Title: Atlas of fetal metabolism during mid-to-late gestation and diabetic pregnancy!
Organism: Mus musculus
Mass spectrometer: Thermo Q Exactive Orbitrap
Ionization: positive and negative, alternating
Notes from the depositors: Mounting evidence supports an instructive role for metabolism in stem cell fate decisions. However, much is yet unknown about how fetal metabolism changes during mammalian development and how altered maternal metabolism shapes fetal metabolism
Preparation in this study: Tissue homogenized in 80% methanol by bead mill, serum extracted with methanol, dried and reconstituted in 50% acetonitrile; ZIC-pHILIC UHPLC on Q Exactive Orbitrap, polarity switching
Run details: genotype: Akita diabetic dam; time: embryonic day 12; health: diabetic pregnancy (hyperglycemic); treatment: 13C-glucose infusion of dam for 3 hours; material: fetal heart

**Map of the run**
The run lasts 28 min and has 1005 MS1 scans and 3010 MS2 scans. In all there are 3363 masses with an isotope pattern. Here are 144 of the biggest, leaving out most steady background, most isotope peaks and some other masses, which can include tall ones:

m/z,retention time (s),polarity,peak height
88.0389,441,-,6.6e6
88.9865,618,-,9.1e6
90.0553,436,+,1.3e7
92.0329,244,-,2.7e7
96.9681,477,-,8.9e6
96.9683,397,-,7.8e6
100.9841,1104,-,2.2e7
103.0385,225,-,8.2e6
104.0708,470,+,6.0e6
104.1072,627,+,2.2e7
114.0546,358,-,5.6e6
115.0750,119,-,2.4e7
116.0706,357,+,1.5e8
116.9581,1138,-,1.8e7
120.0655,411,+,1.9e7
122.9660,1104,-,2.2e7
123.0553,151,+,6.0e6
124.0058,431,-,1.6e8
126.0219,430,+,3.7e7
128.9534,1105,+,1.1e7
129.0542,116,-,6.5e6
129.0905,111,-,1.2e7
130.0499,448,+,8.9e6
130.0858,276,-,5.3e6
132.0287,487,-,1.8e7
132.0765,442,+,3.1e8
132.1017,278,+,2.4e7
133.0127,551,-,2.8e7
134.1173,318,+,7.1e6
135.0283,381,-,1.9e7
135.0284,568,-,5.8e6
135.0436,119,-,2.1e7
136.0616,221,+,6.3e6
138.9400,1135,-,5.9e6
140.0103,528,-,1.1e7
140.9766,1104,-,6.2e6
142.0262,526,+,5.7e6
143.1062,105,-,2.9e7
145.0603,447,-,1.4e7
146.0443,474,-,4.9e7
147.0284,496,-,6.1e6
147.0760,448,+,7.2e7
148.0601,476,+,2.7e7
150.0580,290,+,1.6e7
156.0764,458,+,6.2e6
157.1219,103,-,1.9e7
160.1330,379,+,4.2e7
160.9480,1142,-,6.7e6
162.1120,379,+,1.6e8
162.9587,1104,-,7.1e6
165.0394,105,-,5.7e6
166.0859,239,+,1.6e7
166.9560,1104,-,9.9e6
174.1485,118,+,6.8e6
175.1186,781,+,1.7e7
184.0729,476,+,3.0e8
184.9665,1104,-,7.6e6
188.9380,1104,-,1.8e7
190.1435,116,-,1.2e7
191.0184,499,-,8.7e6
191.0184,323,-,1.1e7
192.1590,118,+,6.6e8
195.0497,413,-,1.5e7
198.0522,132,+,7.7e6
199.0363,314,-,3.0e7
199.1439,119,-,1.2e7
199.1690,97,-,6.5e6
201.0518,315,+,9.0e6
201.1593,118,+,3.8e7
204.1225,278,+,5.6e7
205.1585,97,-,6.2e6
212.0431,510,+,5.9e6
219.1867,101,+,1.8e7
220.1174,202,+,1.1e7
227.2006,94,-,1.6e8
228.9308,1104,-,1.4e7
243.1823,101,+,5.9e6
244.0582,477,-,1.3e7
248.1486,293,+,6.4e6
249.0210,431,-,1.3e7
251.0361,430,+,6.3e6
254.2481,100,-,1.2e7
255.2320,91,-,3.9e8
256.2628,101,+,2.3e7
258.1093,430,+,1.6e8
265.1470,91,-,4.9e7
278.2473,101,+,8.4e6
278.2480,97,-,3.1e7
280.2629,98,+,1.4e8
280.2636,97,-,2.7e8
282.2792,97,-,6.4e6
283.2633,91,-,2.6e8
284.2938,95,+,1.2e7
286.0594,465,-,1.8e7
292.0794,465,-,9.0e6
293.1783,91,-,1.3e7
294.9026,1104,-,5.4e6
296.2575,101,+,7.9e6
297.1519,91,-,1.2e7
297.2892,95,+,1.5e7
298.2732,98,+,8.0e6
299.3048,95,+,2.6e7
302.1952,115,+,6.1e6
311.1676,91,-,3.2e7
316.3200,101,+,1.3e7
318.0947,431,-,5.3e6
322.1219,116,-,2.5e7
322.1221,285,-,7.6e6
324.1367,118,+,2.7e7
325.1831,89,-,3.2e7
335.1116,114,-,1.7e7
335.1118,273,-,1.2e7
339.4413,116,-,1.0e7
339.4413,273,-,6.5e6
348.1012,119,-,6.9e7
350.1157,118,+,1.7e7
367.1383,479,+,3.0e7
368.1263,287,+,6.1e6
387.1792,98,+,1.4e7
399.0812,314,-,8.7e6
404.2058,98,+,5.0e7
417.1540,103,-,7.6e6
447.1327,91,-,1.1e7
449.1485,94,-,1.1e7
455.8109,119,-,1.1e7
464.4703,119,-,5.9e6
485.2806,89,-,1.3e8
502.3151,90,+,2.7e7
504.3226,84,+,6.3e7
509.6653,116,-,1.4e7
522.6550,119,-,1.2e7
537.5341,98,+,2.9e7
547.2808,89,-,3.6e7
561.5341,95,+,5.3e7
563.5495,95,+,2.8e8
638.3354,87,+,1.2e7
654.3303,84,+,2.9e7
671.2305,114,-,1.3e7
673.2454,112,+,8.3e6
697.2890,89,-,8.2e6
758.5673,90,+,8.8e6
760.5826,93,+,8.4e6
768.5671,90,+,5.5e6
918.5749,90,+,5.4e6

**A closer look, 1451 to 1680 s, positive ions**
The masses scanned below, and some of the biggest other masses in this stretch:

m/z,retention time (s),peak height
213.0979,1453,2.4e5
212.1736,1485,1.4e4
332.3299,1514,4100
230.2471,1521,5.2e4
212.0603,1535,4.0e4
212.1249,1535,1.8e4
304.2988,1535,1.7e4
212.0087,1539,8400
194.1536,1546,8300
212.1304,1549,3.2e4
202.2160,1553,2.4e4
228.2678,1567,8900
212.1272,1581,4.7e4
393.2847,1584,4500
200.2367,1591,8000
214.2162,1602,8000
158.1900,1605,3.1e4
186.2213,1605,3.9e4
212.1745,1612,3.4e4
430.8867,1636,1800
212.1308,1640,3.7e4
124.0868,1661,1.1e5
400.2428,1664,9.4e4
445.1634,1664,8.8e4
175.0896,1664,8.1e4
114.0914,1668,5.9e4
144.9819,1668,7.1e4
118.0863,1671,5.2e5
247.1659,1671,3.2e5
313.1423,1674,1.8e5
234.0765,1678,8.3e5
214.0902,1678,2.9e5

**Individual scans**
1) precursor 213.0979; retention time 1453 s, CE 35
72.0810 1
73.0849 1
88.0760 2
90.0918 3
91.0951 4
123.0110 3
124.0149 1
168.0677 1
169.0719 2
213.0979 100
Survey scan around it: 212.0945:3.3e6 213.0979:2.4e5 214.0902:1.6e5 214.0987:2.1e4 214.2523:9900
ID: Ion formula C7H18NO4S+; adduct and structure open. The selected precursor is its M+1 isotope peak.

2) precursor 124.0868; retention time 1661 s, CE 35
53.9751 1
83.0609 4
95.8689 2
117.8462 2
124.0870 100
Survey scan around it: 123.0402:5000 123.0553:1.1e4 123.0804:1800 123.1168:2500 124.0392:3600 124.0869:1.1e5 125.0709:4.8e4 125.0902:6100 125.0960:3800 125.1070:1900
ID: Best ion formula, uncertain: C6H10N3+.

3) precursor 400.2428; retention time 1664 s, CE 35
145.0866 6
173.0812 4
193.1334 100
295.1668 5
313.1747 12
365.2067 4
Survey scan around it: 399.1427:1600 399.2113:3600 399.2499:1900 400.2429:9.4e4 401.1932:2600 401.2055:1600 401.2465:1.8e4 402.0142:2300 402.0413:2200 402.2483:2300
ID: Tentative formulas, best first: C19H34N3O6+, score 0.83. Top candidate: [M+H]+ of C19H33N3O6. Under C19H34N3O6+: assigned ions: 313.1747 C15H25N2O5+, 295.1668 C15H23N2O4+, 193.1334 C11H17N2O+, 173.0812 C8H13O4+, 145.0866 C7H13O3+. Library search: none.

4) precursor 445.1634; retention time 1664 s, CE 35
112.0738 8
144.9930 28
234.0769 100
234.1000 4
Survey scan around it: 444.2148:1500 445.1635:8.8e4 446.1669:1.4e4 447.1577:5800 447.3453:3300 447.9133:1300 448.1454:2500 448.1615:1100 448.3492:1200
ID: Best ion formula, uncertain: C14H34N2NaO8S2+.

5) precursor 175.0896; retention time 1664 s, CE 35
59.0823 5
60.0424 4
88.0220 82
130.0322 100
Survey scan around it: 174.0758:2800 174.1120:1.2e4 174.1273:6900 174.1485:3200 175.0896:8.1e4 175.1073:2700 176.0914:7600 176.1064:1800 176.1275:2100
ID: Likely formula C7H14N2OS ([M+H]+, ion C7H15N2OS+).
Peak formulas, by exact mass:
- m/z 88.0220 C3H6NS+ (loss of C4H9NO)
- m/z 130.0322 C5H8NOS+ (loss of C2H7N)

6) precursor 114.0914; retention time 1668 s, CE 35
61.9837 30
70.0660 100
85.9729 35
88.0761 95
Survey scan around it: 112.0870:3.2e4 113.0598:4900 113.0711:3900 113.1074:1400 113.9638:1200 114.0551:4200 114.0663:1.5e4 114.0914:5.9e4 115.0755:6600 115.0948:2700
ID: Likely formula C6H11NO ([M+H]+, ion C6H12NO+).
Chance of each structure for C6H11NO [M+H]+:
- 2,4,5-trimethyl-2,5-dihydro-1,3-oxazole, CC1=NC(C)OC1C 26%
- something else 74%
Peak formulas, by exact mass:
- m/z 70.0660 C4H8N+ (loss of C2H4O)
- m/z 88.0761 C4H10NO+ (loss of C2H2)

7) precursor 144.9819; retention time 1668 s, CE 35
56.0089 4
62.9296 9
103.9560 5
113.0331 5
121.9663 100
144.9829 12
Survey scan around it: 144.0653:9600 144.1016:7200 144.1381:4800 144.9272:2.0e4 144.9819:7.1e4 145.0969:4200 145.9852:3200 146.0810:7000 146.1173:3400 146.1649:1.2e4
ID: Likely inorganic or metal-containing ion.

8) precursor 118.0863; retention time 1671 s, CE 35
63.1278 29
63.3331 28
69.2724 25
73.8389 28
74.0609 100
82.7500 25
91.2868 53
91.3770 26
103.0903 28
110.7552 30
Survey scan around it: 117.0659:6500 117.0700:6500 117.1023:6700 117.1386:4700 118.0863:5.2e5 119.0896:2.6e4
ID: Ion formula C5H12NO2+; adduct and structure open. Some main peaks are unassigned, so the spectrum may be mixed.

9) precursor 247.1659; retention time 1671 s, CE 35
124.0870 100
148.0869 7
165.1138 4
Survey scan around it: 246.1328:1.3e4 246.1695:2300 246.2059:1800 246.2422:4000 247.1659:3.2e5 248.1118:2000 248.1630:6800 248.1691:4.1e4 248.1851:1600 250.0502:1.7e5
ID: Best ion formula, uncertain: C12H19N6+.
Peak formulas, by exact mass:
- m/z 124.0870 C6H10N3+
- m/z 148.0869 C8H10N3+ (loss of C4H9N3)

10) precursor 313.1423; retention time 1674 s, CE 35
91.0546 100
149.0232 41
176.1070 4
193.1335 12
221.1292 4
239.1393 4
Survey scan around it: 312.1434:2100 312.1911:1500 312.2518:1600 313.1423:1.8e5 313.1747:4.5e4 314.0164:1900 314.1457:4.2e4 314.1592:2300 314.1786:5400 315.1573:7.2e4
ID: Likely Benzyl butyl phthalate, CCCCOC(=O)c1ccccc1C(=O)OCc1ccccc1 or a close isomer (C19H20O4, [M+H]+). Class: Benzene and substituted derivatives.
Peak formulas, by exact mass:
- m/z 91.0546 C7H7+
- m/z 149.0232 C8H5O3+

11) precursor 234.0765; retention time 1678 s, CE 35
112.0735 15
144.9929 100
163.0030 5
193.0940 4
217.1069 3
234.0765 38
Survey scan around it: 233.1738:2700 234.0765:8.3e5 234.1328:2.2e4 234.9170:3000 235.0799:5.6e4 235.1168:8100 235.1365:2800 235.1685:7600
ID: Likely formula C7H17NO4S ([M+Na]+, ion C7H17NNaO4S+). Class: Organic sulfonic acids and derivatives.
Chance of each structure for C7H17NO4S [M+Na]+:
- C[N+](C)(CCO)CCCS(=O)(=O)[O-] 32%
- something else 68%
Peak formulas, by exact mass:
- m/z 112.0735 C4H11NNaO+
- m/z 144.9929 C3H6NaO3S+ (loss of C4H11NO)
- m/z 163.0030 C3H8NaO4S+ (loss of C4H9N)
- m/z 234.0765 C7H17NNaO4S+ (precursor)

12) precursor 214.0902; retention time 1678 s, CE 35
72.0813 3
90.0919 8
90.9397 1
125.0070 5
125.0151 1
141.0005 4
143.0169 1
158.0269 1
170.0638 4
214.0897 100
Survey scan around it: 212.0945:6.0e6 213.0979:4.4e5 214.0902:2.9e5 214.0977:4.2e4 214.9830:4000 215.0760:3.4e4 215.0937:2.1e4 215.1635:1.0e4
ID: Best ion formula, uncertain: C7H18NO4S+. The selected precursor is its M+2 isotope peak.

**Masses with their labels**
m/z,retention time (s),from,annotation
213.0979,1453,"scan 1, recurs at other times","perhaps an isotope peak of C7H18NO4S+ (perhaps background, or a peak's tail)"
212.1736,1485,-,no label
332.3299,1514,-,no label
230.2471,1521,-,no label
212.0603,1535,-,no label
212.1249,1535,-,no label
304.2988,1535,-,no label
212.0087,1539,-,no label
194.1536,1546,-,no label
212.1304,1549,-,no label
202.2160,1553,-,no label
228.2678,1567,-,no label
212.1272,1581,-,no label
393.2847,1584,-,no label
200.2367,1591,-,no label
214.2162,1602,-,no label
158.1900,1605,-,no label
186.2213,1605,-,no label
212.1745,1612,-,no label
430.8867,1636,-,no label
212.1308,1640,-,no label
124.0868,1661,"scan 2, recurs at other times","tentatively C6H10N3+ (perhaps background, or a peak's tail)"
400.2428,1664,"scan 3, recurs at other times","no label (perhaps background, or a peak's tail)"
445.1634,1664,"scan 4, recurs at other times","tentatively C14H34N2NaO8S2+ (perhaps background, or a peak's tail)"
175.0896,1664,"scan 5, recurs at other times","probably C7H14N2OS [M+H]+ (perhaps background, or a peak's tail)"
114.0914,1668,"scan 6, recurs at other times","probably C6H11NO [M+H]+ (perhaps background, or a peak's tail)"
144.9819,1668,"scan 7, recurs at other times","probably an inorganic or metal-containing ion (perhaps background, or a peak's tail)"
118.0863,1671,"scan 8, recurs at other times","probably C5H12NO2+ (the spectrum may be mixed) (perhaps background, or a peak's tail)"
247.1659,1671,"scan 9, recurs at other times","tentatively C12H19N6+ (perhaps background, or a peak's tail)"
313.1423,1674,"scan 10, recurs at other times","likely Benzyl butyl phthalate or an isomer, C19H20O4 [M+H]+, usually a lab contaminant (perhaps background, or a peak's tail)"
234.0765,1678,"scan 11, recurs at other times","probably C7H17NO4S [M+Na]+ (perhaps background, or a peak's tail)"
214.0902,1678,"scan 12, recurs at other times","perhaps an isotope peak of C7H18NO4S+ (perhaps background, or a peak's tail)"